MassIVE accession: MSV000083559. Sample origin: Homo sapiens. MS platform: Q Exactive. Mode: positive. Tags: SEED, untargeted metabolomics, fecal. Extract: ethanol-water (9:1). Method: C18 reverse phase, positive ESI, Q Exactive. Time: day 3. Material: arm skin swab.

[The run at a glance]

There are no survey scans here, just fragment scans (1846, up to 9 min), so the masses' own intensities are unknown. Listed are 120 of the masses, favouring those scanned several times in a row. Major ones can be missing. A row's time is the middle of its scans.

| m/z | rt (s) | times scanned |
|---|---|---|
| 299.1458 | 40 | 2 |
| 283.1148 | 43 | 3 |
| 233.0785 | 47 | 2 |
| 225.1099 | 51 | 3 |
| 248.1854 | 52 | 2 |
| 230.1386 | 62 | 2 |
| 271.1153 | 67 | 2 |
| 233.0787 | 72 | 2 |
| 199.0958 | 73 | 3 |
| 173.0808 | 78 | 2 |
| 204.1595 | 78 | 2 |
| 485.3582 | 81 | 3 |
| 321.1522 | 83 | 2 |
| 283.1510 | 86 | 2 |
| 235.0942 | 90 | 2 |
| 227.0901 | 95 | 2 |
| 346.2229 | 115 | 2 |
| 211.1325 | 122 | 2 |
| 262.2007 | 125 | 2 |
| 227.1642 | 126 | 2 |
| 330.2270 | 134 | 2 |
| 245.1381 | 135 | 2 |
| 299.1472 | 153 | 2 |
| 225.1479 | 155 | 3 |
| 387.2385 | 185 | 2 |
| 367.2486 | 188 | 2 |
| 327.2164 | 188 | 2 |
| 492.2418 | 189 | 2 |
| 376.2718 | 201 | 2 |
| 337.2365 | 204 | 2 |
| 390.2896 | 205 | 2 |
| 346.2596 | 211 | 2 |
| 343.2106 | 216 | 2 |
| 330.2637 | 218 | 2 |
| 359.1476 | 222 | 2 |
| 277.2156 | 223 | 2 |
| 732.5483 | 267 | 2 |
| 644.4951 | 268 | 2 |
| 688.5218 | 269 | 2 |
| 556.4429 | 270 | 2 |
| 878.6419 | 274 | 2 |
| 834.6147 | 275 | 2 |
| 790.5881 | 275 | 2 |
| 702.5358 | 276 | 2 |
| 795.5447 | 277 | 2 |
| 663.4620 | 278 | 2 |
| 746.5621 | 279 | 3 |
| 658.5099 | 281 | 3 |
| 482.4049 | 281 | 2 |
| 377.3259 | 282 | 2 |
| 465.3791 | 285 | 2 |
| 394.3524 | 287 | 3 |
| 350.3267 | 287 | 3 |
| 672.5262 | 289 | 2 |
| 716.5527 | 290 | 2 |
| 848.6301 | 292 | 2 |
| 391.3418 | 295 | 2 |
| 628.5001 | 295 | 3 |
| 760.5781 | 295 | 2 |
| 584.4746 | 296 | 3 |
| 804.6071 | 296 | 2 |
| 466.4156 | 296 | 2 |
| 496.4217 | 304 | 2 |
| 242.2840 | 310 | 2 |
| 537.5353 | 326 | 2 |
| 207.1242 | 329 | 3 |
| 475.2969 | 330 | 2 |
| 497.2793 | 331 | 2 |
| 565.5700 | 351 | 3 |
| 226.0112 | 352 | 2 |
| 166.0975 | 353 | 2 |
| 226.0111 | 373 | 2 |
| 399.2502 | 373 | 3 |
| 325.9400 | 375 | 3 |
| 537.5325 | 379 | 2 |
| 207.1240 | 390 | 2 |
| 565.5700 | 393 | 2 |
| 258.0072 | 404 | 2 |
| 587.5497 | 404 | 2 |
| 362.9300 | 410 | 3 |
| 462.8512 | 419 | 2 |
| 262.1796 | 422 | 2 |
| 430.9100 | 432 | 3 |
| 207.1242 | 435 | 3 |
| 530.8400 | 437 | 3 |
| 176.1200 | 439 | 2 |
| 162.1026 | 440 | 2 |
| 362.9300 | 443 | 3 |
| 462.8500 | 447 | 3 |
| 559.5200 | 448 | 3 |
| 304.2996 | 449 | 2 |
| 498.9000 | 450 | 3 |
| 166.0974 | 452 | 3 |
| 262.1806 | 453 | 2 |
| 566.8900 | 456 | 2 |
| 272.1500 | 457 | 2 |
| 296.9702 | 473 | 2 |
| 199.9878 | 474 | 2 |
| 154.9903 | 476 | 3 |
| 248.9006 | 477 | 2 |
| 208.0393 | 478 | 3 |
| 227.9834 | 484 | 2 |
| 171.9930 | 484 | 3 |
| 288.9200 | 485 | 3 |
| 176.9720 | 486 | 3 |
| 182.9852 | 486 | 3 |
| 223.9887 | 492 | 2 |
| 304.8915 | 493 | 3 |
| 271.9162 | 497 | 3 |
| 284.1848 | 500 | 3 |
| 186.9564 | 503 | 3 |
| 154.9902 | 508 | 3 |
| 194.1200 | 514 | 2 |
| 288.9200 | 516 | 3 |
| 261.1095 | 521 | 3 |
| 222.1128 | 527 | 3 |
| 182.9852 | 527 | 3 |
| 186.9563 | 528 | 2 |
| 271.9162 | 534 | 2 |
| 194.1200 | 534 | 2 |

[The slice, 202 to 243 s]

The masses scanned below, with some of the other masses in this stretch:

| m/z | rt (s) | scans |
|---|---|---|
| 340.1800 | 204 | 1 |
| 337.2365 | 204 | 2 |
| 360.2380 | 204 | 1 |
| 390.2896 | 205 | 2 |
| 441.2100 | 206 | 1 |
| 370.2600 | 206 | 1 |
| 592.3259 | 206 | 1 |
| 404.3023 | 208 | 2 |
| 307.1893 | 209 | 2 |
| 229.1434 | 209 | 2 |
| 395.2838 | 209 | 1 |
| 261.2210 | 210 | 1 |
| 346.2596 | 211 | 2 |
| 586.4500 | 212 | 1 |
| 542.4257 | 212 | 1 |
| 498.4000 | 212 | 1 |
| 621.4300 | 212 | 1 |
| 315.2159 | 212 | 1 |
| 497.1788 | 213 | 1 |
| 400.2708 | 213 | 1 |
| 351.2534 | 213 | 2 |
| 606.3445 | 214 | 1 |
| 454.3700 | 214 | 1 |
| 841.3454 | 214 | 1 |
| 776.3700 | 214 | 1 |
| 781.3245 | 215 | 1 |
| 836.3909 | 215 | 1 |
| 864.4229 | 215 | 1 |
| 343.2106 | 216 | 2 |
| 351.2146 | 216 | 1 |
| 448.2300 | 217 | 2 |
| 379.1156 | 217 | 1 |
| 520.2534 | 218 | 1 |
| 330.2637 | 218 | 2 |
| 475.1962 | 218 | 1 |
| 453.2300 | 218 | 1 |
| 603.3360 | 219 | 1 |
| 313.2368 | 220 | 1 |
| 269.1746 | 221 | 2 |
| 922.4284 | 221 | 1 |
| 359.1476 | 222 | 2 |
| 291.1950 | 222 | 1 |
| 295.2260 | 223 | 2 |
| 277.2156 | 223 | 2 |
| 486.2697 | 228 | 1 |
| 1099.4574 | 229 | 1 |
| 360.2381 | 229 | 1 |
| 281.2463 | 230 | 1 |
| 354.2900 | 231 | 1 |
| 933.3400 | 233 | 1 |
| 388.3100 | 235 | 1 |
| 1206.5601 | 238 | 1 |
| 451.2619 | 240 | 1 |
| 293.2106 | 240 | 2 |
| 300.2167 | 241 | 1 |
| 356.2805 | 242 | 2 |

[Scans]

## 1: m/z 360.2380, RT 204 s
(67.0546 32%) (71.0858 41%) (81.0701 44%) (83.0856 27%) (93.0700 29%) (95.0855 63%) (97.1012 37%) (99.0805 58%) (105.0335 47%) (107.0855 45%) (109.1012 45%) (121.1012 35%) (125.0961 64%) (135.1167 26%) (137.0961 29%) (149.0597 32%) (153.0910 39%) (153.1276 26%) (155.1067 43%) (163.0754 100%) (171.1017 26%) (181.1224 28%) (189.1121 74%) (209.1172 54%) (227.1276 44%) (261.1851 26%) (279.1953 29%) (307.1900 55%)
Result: Tentatively the lipid FA 18:3;O4 (C18H30O6, [M+NH4]+). Estimated probability 0.57.
Peak assignments: 307.1900 = C18H27O4+; 279.1953 = C17H27O3+; 261.1851 = C17H25O2+; 227.1276 = C12H19O4+; 189.1121 = C9H17O4+; 181.1224 = C11H17O2+; 171.1017 = C9H15O3+; 163.0754 = C10H11O2+; 155.1067 = C9H15O2+; 153.1276 = C10H17O+; 153.0910 = C9H13O2+; 149.0597 = C9H9O2+; 137.0961 = C9H13O+; 135.1167 = C10H15+; 125.0961 = C8H13O+; 121.1012 = C9H13+; 109.1012 = C8H13+; 107.0855 = C8H11+; 105.0335 = C7H5O+; 99.0805 = C6H11O+; 97.1012 = C7H13+; 95.0855 = C7H11+; 93.0700 = C7H9+; 83.0856 = C6H11+; 81.0701 = C6H9+; 71.0858 = C5H11+; 67.0546 = C5H7+

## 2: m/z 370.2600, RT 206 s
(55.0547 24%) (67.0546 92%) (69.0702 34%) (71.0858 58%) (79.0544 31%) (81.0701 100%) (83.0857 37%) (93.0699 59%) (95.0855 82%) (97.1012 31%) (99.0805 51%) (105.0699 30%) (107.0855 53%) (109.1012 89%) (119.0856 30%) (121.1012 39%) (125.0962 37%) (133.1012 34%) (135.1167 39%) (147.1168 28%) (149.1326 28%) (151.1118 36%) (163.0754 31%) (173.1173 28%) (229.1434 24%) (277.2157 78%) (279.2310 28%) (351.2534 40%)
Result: Tentative composition C20H36NO5+. Estimated probability 0.75.
Peak assignments: 279.2310 = C18H31O2+; 277.2157 = C18H29O2+; 229.1434 = C12H21O4+; 173.1173 = C9H17O3+; 163.0754 = C10H11O2+; 151.1118 = C10H15O+; 149.1326 = C11H17+; 147.1168 = C11H15+; 135.1167 = C10H15+; 133.1012 = C10H13+; 125.0962 = C8H13O+; 121.1012 = C9H13+; 119.0856 = C9H11+; 109.1012 = C8H13+; 107.0855 = C8H11+; 105.0699 = C8H9+; 99.0805 = C6H11O+; 97.1012 = C7H13+; 95.0855 = C7H11+; 93.0699 = C7H9+; 83.0857 = C6H11+; 81.0701 = C6H9+; 79.0544 = C6H7+; 71.0858 = C5H11+; 69.0702 = C5H9+; 67.0546 = C5H7+; 55.0547 = C4H7+

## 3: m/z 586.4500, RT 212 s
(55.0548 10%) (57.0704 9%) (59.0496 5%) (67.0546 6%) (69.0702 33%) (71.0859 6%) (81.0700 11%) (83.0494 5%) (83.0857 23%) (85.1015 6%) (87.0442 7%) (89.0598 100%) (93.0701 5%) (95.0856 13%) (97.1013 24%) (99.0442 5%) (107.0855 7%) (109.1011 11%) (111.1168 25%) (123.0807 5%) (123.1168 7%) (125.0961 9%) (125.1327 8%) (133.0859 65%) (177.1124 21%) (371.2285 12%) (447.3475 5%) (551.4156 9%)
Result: Ion C29H64NO10+, likely [M+NH4]+ of C29H60O10; structure open. Estimated probability 0.97.
Peak assignments: 551.4156 = C29H59O9+; 371.2285 = C16H35O9+; 177.1124 = C8H17O4+; 133.0859 = C6H13O3+; 125.1327 = C9H17+; 125.0961 = C8H13O+; 123.1168 = C9H15+; 123.0807 = C8H11O+; 111.1168 = C8H15+; 109.1011 = C8H13+; 107.0855 = C8H11+; 99.0442 = C5H7O2+; 97.1013 = C7H13+; 95.0856 = C7H11+; 93.0701 = C7H9+; 89.0598 = C4H9O2+; 87.0442 = C4H7O2+; 85.1015 = C6H13+; 83.0857 = C6H11+; 83.0494 = C5H7O+; 81.0700 = C6H9+; 71.0859 = C5H11+; 69.0702 = C5H9+; 67.0546 = C5H7+; 59.0496 = C3H7O+; 57.0704 = C4H9+; 55.0548 = C4H7+
Chance of each structure for C29H60O10 [M+NH4]+: CCCCCCCCCCCC(O)COCCOCCOCCOCCOCCOCCOCCOCCO (in silico) 0.11; CCCCCCCCCCCOCCOCCOCCOCCOCCOCCOCCOCCOCCO 0.05; something else 0.84

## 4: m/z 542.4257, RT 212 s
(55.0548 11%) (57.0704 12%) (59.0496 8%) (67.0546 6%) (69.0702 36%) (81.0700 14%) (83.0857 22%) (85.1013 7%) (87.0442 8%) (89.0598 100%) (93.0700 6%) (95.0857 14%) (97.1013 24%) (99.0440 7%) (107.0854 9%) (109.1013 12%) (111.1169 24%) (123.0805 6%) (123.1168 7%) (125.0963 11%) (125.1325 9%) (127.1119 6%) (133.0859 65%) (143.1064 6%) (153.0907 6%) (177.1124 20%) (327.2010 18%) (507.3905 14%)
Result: Ion C27H60NO9+, likely [M+NH4]+ of C27H56O9; structure open. Estimated probability 0.96. Class: Organooxygen compounds.
Peak assignments: 507.3905 = C27H55O8+; 327.2010 = C14H31O8+; 177.1124 = C8H17O4+; 153.0907 = C9H13O2+; 143.1064 = C8H15O2+; 133.0859 = C6H13O3+; 127.1119 = C8H15O+; 125.1325 = C9H17+; 125.0963 = C8H13O+; 123.1168 = C9H15+; 123.0805 = C8H11O+; 111.1169 = C8H15+; 109.1013 = C8H13+; 107.0854 = C8H11+; 99.0440 = C5H7O2+; 97.1013 = C7H13+; 95.0857 = C7H11+; 93.0700 = C7H9+; 89.0598 = C4H9O2+; 87.0442 = C4H7O2+; 85.1013 = C6H13+; 83.0857 = C6H11+; 81.0700 = C6H9+; 69.0702 = C5H9+; 67.0546 = C5H7+; 59.0496 = C3H7O+; 57.0704 = C4H9+; 55.0548 = C4H7+
Chance of each structure for C27H56O9 [M+NH4]+: CCCCCCCCCCCC(O)COCCOCCOCCOCCOCCOCCOCCO (in silico) 0.09; CCCCCCCCCCCCOCOCCOCCOCCOCCOCCOCCOCCO 0.05; something else 0.86

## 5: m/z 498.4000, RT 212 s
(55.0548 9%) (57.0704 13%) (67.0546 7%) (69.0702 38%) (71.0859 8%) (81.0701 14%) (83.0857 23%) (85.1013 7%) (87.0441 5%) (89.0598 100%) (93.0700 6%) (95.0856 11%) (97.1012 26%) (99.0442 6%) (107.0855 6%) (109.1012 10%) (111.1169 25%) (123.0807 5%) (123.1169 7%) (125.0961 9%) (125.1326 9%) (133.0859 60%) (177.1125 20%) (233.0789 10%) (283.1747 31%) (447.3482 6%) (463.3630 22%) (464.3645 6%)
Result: Ion C25H56NO8+, likely [M+NH4]+ of C25H52O8; structure open. Estimated probability 0.88.
Peak assignments: 463.3630 = C25H51O7+; 283.1747 = C12H27O7+; 177.1125 = C8H17O4+; 133.0859 = C6H13O3+; 125.1326 = C9H17+; 125.0961 = C8H13O+; 123.1169 = C9H15+; 123.0807 = C8H11O+; 111.1169 = C8H15+; 109.1012 = C8H13+; 107.0855 = C8H11+; 99.0442 = C5H7O2+; 97.1012 = C7H13+; 95.0856 = C7H11+; 93.0700 = C7H9+; 89.0598 = C4H9O2+; 87.0441 = C4H7O2+; 85.1013 = C6H13+; 83.0857 = C6H11+; 81.0701 = C6H9+; 71.0859 = C5H11+; 69.0702 = C5H9+; 67.0546 = C5H7+; 57.0704 = C4H9+; 55.0548 = C4H7+
Chance of each structure for C25H52O8 [M+NH4]+: CCCCCCCCCCCC(O)COCCOCCOCCOCCOCCOCCO (in silico) 0.10; CCCCCCCCCCCOCCOCCOCCOCCOCCOCCOCCO 0.04; something else 0.86

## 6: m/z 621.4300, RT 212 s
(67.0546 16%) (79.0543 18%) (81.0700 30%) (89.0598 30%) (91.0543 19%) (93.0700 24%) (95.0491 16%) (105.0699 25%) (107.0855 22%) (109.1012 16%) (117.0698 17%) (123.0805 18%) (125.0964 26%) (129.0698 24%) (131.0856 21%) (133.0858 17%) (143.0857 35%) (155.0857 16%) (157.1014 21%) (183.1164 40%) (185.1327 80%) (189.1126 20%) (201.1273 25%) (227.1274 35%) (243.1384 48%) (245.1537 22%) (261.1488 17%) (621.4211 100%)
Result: By mass alone: 157.1014 C12H13+, 155.0857 C12H11+, 143.0857 C11H11+, 131.0856 C10H11+, 129.0698 C10H9+, 125.0964 C8H13O+, 117.0698 C9H9+, 109.1012 C8H13+, 107.0855 C8H11+, 105.0699 C8H9+, 93.0700 C7H9+, 91.0543 C7H7+, 89.0598 C4H9O2+, 81.0700 C6H9+, 79.0543 C6H7+, 67.0546 C5H7+. Possible markers: 91.0543 (benzyl or tropylium), 89.0598 (polyethylene glycol unit). No confident formula. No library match.

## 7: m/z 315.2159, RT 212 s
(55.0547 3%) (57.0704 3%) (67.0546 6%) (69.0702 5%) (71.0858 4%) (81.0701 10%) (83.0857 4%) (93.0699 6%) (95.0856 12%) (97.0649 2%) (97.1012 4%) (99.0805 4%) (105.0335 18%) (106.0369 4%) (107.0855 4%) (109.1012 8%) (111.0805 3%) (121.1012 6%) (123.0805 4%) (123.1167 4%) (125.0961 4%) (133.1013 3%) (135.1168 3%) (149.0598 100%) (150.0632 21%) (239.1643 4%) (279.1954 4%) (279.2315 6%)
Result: Ion C17H31O5+, likely [M+H]+ of C17H30O5; structure open. Estimated probability 0.80.
Peak assignments: 239.1643 = C14H23O3+; 149.0598 = C9H9O2+; 125.0961 = C8H13O+; 123.1167 = C9H15+; 121.1012 = C9H13+; 109.1012 = C8H13+; 107.0855 = C8H11+; 105.0335 = C7H5O+; 99.0805 = C6H11O+; 95.0856 = C7H11+; 93.0699 = C7H9+; 83.0857 = C6H11+; 81.0701 = C6H9+; 71.0858 = C5H11+; 69.0702 = C5H9+; 67.0546 = C5H7+

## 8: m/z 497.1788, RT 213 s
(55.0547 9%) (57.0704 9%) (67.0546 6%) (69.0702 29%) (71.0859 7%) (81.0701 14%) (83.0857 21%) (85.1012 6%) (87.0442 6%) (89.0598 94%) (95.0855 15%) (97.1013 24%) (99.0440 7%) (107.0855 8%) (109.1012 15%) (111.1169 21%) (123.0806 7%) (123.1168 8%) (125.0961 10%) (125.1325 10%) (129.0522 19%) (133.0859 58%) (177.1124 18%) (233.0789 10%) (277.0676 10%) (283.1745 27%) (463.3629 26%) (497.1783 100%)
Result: Ion C25H30NaO9+, likely [M+Na]+ of C25H30O9; structure open. This scan alone may not settle the call. Estimated probability 0.80.
Peak assignments: 497.1783 = C25H30NaO9+ (precursor); 277.0676 = C12H14NaO6+; 233.0789 = C11H14NaO4+; 177.1124 = C8H17O4+; 133.0859 = C6H13O3+; 129.0522 = C4H10NaO3+; 125.1325 = C9H17+; 125.0961 = C8H13O+; 123.1168 = C9H15+; 123.0806 = C8H11O+; 111.1169 = C8H15+; 109.1012 = C8H13+; 107.0855 = C8H11+; 99.0440 = C5H7O2+; 97.1013 = C7H13+; 95.0855 = C7H11+; 89.0598 = C4H9O2+; 87.0442 = C4H7O2+; 85.1012 = C6H13+; 83.0857 = C6H11+; 81.0701 = C6H9+; 71.0859 = C5H11+; 69.0702 = C5H9+; 67.0546 = C5H7+; 57.0704 = C4H9+; 55.0547 = C4H7+

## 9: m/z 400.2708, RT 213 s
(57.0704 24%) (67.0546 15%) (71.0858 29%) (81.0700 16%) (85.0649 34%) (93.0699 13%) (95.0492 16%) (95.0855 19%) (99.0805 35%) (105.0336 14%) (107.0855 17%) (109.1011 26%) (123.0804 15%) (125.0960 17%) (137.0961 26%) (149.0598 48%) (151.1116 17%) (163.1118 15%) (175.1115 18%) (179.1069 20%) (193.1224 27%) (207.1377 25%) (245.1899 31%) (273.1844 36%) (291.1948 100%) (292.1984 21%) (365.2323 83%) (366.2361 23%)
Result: Ion C21H38NO6+, likely [M+NH4]+ of C21H34O6; structure open. Estimated probability 0.79.
Peak assignments: 365.2323 = C21H33O5+; 291.1948 = C18H27O3+; 273.1844 = C18H25O2+; 207.1377 = C13H19O2+; 193.1224 = C12H17O2+; 179.1069 = C11H15O2+; 175.1115 = C12H15O+; 163.1118 = C11H15O+; 151.1116 = C10H15O+; 149.0598 = C9H9O2+; 137.0961 = C9H13O+; 125.0960 = C8H13O+; 123.0804 = C8H11O+; 109.1011 = C8H13+; 107.0855 = C8H11+; 105.0336 = C7H5O+; 99.0805 = C6H11O+; 95.0855 = C7H11+; 95.0492 = C6H7O+; 93.0699 = C7H9+; 85.0649 = C5H9O+; 81.0700 = C6H9+; 71.0858 = C5H11+; 67.0546 = C5H7+; 57.0704 = C4H9+

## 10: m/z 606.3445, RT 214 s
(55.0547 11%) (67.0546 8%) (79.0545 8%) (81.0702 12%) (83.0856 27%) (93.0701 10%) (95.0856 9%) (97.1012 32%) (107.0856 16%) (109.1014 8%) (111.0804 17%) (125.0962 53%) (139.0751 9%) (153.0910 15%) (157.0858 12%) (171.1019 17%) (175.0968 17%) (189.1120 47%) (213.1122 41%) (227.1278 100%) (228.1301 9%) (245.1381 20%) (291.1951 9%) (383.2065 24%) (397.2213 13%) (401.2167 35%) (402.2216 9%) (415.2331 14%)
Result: Tentative composition C29H52NO12+.
Peak assignments: 415.2331 = C21H35O8+; 401.2167 = C20H33O8+; 397.2213 = C21H33O7+; 383.2065 = C20H31O7+; 291.1951 = C18H27O3+; 245.1381 = C12H21O5+; 227.1278 = C12H19O4+; 213.1122 = C11H17O4+; 189.1120 = C9H17O4+; 175.0968 = C8H15O4+; 171.1019 = C9H15O3+; 157.0858 = C8H13O3+; 153.0910 = C9H13O2+; 139.0751 = C8H11O2+; 125.0962 = C8H13O+; 111.0804 = C7H11O+; 109.1014 = C8H13+; 107.0856 = C8H11+; 97.1012 = C7H13+; 95.0856 = C7H11+; 93.0701 = C7H9+; 83.0856 = C6H11+; 81.0702 = C6H9+; 79.0545 = C6H7+; 67.0546 = C5H7+; 55.0547 = C4H7+

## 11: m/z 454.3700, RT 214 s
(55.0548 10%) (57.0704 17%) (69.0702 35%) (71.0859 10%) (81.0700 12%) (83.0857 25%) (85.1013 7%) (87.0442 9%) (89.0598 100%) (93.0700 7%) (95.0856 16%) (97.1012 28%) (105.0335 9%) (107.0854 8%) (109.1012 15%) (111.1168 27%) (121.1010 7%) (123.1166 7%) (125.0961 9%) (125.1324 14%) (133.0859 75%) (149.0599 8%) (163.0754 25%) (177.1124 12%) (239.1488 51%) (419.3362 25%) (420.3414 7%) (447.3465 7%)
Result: Ion C23H52NO7+, likely [M+NH4]+ of C23H48O7; structure open. Estimated probability 0.83.
Peak assignments: 419.3362 = C23H47O6+; 239.1488 = C10H23O6+; 177.1124 = C8H17O4+; 163.0754 = C10H11O2+; 149.0599 = C9H9O2+; 133.0859 = C6H13O3+; 125.1324 = C9H17+; 125.0961 = C8H13O+; 123.1166 = C9H15+; 121.1010 = C9H13+; 111.1168 = C8H15+; 109.1012 = C8H13+; 107.0854 = C8H11+; 105.0335 = C7H5O+; 97.1012 = C7H13+; 95.0856 = C7H11+; 93.0700 = C7H9+; 89.0598 = C4H9O2+; 87.0442 = C4H7O2+; 85.1013 = C6H13+; 83.0857 = C6H11+; 81.0700 = C6H9+; 71.0859 = C5H11+; 69.0702 = C5H9+; 57.0704 = C4H9+; 55.0548 = C4H7+

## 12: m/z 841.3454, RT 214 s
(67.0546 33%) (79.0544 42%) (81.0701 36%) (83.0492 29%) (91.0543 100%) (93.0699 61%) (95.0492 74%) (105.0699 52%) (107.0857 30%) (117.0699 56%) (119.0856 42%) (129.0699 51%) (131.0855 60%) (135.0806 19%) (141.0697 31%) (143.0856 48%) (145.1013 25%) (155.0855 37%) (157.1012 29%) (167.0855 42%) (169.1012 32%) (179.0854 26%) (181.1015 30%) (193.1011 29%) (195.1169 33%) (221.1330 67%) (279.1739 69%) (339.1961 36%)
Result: By mass alone: 169.1012 C13H13+, 157.1012 C12H13+, 155.0855 C12H11+, 145.1013 C11H13+, 143.0856 C11H11+, 141.0697 C11H9+, 131.0855 C10H11+, 129.0699 C10H9+, 119.0856 C9H11+, 117.0699 C9H9+, 107.0857 C8H11+, 105.0699 C8H9+, 93.0699 C7H9+, 91.0543 C7H7+, 81.0701 C6H9+, 79.0544 C6H7+, 67.0546 C5H7+. Possible markers: 91.0543 (benzyl or tropylium). No confident formula. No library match.

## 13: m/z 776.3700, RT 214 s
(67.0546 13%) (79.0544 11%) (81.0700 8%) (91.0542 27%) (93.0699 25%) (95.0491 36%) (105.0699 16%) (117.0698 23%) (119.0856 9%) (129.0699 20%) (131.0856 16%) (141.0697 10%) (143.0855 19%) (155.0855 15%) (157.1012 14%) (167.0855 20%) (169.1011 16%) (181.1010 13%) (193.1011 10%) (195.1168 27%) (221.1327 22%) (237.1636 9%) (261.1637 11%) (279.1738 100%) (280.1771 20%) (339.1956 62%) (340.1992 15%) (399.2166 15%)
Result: Ion C36H58NO17+, likely [M+NH4]+ of C36H54O17; structure open. Estimated probability 0.85.
Peak assignments: 399.2166 = C24H31O5+; 339.1956 = C22H27O3+; 279.1738 = C20H23O+; 261.1637 = C20H21+; 237.1636 = C18H21+; 221.1327 = C17H17+; 195.1168 = C15H15+; 193.1011 = C15H13+; 181.1010 = C14H13+; 169.1011 = C13H13+; 167.0855 = C13H11+; 157.1012 = C12H13+; 155.0855 = C12H11+; 143.0855 = C11H11+; 141.0697 = C11H9+; 131.0856 = C10H11+; 129.0699 = C10H9+; 119.0856 = C9H11+; 117.0698 = C9H9+; 105.0699 = C8H9+; 95.0491 = C6H7O+; 93.0699 = C7H9+; 91.0542 = C7H7+; 81.0700 = C6H9+; 79.0544 = C6H7+; 67.0546 = C5H7+

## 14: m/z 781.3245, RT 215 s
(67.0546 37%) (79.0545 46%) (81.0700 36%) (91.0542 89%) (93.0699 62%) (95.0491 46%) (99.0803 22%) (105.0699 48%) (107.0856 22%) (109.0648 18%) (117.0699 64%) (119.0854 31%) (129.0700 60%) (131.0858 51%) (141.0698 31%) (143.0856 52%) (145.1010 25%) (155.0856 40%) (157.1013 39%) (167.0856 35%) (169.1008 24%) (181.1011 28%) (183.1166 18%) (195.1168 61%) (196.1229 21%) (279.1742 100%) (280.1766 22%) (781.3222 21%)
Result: Appears at about the same time as scan 13, and the two masses fit one molecule, C36H54O17, as [M+NH4]+ there and [M+Na]+ here. That would make the ion C36H54NaO17+.
Peak assignments: 781.3222 = C36H54NaO17+ (precursor); 279.1742 = C20H23O+; 195.1168 = C15H15+; 183.1166 = C14H15+; 181.1011 = C14H13+; 169.1008 = C13H13+; 167.0856 = C13H11+; 157.1013 = C12H13+; 155.0856 = C12H11+; 145.1010 = C11H13+; 143.0856 = C11H11+; 141.0698 = C11H9+; 131.0858 = C10H11+; 129.0700 = C10H9+; 119.0854 = C9H11+; 117.0699 = C9H9+; 109.0648 = C7H9O+; 107.0856 = C8H11+; 105.0699 = C8H9+; 99.0803 = C6H11O+; 95.0491 = C6H7O+; 93.0699 = C7H9+; 91.0542 = C7H7+; 81.0700 = C6H9+; 79.0545 = C6H7+; 67.0546 = C5H7+

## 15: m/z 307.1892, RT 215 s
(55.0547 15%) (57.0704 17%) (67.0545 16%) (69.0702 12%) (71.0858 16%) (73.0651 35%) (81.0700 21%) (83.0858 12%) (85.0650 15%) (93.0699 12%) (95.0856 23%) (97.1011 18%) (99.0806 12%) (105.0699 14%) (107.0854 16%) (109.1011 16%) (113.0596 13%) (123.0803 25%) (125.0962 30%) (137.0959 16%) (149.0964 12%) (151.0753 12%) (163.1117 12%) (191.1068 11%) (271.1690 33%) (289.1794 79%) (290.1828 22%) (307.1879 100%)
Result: Appears at about the same time as scan 1, and the two masses fit one molecule, C18H30O6, as [M+NH4]+ there and [M+H-2H2O]+ here. From this scan alone: Tentatively the lipid FA 18:5;O2 (C18H26O4, [M+H]+). This scan alone may not settle the call. Estimated probability 0.50.
Peak assignments: 307.1879 = C18H27O4+ (precursor); 289.1794 = C18H25O3+; 271.1690 = C18H23O2+; 191.1068 = C12H15O2+; 163.1117 = C11H15O+; 151.0753 = C9H11O2+; 149.0964 = C10H13O+; 137.0959 = C9H13O+; 125.0962 = C8H13O+; 123.0803 = C8H11O+; 113.0596 = C6H9O2+; 109.1011 = C8H13+; 107.0854 = C8H11+; 105.0699 = C8H9+; 99.0806 = C6H11O+; 97.1011 = C7H13+; 95.0856 = C7H11+; 93.0699 = C7H9+; 85.0650 = C5H9O+; 83.0858 = C6H11+; 81.0700 = C6H9+; 73.0651 = C4H9O+; 71.0858 = C5H11+; 69.0702 = C5H9+; 67.0545 = C5H7+; 57.0704 = C4H9+; 55.0547 = C4H7+

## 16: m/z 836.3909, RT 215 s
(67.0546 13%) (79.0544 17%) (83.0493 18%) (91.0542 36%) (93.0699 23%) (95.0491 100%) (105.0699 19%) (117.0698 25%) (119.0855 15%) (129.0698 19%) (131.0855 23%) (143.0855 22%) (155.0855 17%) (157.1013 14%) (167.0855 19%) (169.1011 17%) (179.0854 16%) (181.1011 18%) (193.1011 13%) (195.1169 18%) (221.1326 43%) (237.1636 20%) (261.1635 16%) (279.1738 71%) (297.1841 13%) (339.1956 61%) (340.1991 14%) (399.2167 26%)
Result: By mass alone: 169.1011 C13H13+, 157.1013 C12H13+, 155.0855 C12H11+, 143.0855 C11H11+, 131.0855 C10H11+, 129.0698 C10H9+, 119.0855 C9H11+, 117.0698 C9H9+, 105.0699 C8H9+, 93.0699 C7H9+, 91.0542 C7H7+, 79.0544 C6H7+, 67.0546 C5H7+. Possible markers: 91.0542 (benzyl or tropylium). No confident formula. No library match.

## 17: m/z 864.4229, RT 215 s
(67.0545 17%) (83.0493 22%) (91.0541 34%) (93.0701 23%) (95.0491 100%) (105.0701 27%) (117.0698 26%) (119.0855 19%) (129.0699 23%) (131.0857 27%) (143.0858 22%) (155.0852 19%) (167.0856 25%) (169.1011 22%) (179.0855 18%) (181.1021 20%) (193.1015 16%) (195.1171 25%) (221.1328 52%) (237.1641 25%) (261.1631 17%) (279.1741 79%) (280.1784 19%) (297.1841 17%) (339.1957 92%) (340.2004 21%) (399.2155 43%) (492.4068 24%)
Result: By mass alone: 169.1011 C13H13+, 155.0852 C12H11+, 143.0858 C11H11+, 131.0857 C10H11+, 129.0699 C10H9+, 119.0855 C9H11+, 117.0698 C9H9+, 105.0701 C8H9+, 93.0701 C7H9+, 91.0541 C7H7+, 67.0545 C5H7+. Possible markers: 91.0541 (benzyl or tropylium). No confident formula. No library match.

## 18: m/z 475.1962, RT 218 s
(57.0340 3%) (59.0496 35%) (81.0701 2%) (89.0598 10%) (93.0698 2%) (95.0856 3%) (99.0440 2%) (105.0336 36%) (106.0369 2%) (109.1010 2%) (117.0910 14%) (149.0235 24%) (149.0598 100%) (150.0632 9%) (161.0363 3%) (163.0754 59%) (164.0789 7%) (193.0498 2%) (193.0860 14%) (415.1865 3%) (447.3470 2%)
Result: Appears at about the same time as scan 8, and together they fit one molecule, C25H30O9, as [M+Na]+ there and [M+H]+ here. [M+H]+ of C25H30O9; a weak lead is O=C(OCCOCCOCCOCCOCCOC(=O)c1ccccc1)C(=O)c1ccccc1 or something close to it. Estimated probability 0.50.
Peak assignments: 193.0860 = C11H13O3+; 163.0754 = C10H11O2+; 149.0598 = C9H9O2+; 149.0235 = C8H5O3+; 117.0910 = C6H13O2+; 105.0336 = C7H5O+; 89.0598 = C4H9O2+; 59.0496 = C3H7O+
Chance of each structure for C25H30O9 [M+H]+: O=C(OCCOCCOCCOCCOCCOC(=O)c1ccccc1)C(=O)c1ccccc1 0.16; something else 0.84

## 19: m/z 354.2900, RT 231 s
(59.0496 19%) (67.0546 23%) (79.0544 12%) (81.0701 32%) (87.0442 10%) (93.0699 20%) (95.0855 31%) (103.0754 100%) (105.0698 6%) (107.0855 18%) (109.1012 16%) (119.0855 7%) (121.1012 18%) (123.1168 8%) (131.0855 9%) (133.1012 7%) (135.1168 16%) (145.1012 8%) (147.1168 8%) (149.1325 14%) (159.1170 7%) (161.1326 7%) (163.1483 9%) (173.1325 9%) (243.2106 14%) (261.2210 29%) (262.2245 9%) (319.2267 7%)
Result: By mass alone: 173.1325 C13H17+, 163.1483 C12H19+, 161.1326 C12H17+, 159.1170 C12H15+, 149.1325 C11H17+, 147.1168 C11H15+, 145.1012 C11H13+, 135.1168 C10H15+, 133.1012 C10H13+, 131.0855 C10H11+, 123.1168 C9H15+, 121.1012 C9H13+, 119.0855 C9H11+, 109.1012 C8H13+, 107.0855 C8H11+, 105.0698 C8H9+, 95.0855 C7H11+, 93.0699 C7H9+, 87.0442 C4H7O2+, 81.0701 C6H9+, 79.0544 C6H7+, 67.0546 C5H7+, 59.0496 C3H7O+. No confident formula. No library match.

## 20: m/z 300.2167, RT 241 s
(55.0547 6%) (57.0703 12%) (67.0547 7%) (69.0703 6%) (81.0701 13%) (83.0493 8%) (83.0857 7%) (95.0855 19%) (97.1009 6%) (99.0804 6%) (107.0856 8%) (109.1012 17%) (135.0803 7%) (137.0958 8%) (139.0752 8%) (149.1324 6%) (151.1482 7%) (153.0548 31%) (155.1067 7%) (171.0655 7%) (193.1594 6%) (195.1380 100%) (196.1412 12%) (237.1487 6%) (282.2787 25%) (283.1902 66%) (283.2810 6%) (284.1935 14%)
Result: Ion C16H30NO4+, likely [M+NH4]+ of C16H26O4; structure open. Estimated probability 0.91.
Peak assignments: 283.1902 = C16H27O4+; 237.1487 = C14H21O3+; 195.1380 = C12H19O2+; 193.1594 = C13H21O+; 171.0655 = C8H11O4+; 155.1067 = C9H15O2+; 153.0548 = C8H9O3+; 151.1482 = C11H19+; 149.1324 = C11H17+; 139.0752 = C8H11O2+; 137.0958 = C9H13O+; 135.0803 = C9H11O+; 109.1012 = C8H13+; 107.0856 = C8H11+; 99.0804 = C6H11O+; 97.1009 = C7H13+; 95.0855 = C7H11+; 83.0857 = C6H11+; 83.0493 = C5H7O+; 81.0701 = C6H9+; 69.0703 = C5H9+; 67.0547 = C5H7+; 57.0703 = C4H9+; 55.0547 = C4H7+

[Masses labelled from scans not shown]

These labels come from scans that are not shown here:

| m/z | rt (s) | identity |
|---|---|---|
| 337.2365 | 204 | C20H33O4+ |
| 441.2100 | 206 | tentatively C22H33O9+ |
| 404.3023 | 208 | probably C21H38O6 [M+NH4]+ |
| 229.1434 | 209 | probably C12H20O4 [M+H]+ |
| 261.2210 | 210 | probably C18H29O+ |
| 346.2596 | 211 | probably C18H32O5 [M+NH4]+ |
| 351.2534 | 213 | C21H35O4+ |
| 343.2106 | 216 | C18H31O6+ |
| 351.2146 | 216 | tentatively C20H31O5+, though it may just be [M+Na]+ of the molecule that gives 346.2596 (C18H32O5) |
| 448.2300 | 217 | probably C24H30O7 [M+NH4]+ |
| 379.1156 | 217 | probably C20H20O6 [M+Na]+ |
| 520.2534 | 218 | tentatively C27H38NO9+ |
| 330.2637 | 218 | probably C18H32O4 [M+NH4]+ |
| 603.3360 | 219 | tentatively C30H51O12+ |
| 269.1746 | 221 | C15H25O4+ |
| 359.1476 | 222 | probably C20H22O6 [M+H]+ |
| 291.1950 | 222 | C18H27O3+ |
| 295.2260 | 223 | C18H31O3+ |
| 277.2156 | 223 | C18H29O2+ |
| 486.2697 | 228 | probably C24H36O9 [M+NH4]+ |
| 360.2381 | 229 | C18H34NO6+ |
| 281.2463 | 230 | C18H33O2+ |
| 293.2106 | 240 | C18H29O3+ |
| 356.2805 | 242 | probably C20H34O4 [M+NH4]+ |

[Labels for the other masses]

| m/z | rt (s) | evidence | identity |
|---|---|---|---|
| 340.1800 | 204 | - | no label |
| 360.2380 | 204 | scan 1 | tentatively FA 18:3;O4, C18H30O6 [M+NH4]+ |
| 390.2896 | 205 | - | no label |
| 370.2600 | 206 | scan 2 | tentatively C20H36NO5+ |
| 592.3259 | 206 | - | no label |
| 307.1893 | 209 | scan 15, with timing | tentatively FA 18:5;O2, C18H26O4 [M+H]+, though it may just be [M+H-2H2O]+ of the molecule that gives 360.2380 (tentatively FA 18:3;O4) |
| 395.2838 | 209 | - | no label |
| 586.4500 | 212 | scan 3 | probably C29H60O10 [M+NH4]+ |
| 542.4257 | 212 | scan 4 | probably C27H56O9 [M+NH4]+ |
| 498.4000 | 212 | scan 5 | probably C25H52O8 [M+NH4]+ |
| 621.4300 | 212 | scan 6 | no label |
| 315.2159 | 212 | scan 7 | probably C17H30O5 [M+H]+ |
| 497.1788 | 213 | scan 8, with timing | probably [M+Na]+ of the molecule that gives 475.1962 (C25H30O9), usually a lab contaminant |
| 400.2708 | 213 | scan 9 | probably C21H34O6 [M+NH4]+ |
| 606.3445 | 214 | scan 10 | tentatively C29H52NO12+ |
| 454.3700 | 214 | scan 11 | probably C23H48O7 [M+NH4]+ |
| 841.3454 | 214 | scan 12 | no label |
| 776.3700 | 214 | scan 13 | probably C36H54O17 [M+NH4]+ |
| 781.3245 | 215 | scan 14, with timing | probably [M+Na]+ of the molecule that gives 776.3700 (C36H54O17) |
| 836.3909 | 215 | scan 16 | no label |
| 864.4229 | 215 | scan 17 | no label |
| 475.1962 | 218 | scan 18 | tentatively O=C(OCCOCCOCCOCCOCCOC(=O)c1ccccc1)C(=O)c1ccccc1 or an isomer, C25H30O9 [M+H]+, usually a lab contaminant |
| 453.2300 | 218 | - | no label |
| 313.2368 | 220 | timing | probably [M+H]+ of the molecule that gives 330.2637 (C18H32O4) |
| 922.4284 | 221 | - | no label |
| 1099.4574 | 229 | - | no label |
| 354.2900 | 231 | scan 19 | no label |
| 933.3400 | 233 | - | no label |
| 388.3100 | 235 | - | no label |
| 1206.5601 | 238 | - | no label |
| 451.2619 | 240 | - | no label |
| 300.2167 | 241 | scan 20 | probably C16H26O4 [M+NH4]+ |

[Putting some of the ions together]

- At 214 s, 2 masses probably come from one molecule, C36H54O17: 776.3700 [M+NH4]+ and 781.3245 [M+Na]+.
- At 218 s, 2 masses probably come from one molecule, C18H32O4: 330.2637 [M+NH4]+ and 313.2368 [M+H]+.
- At 218 s, 2 masses probably come from one molecule, tentatively O=C(OCCOCCOCCOCCOCCOC(=O)c1ccccc1)C(=O)c1ccccc1 or an isomer (C25H30O9), usually a lab contaminant: 475.1962 [M+H]+ and 497.1788 [M+Na]+.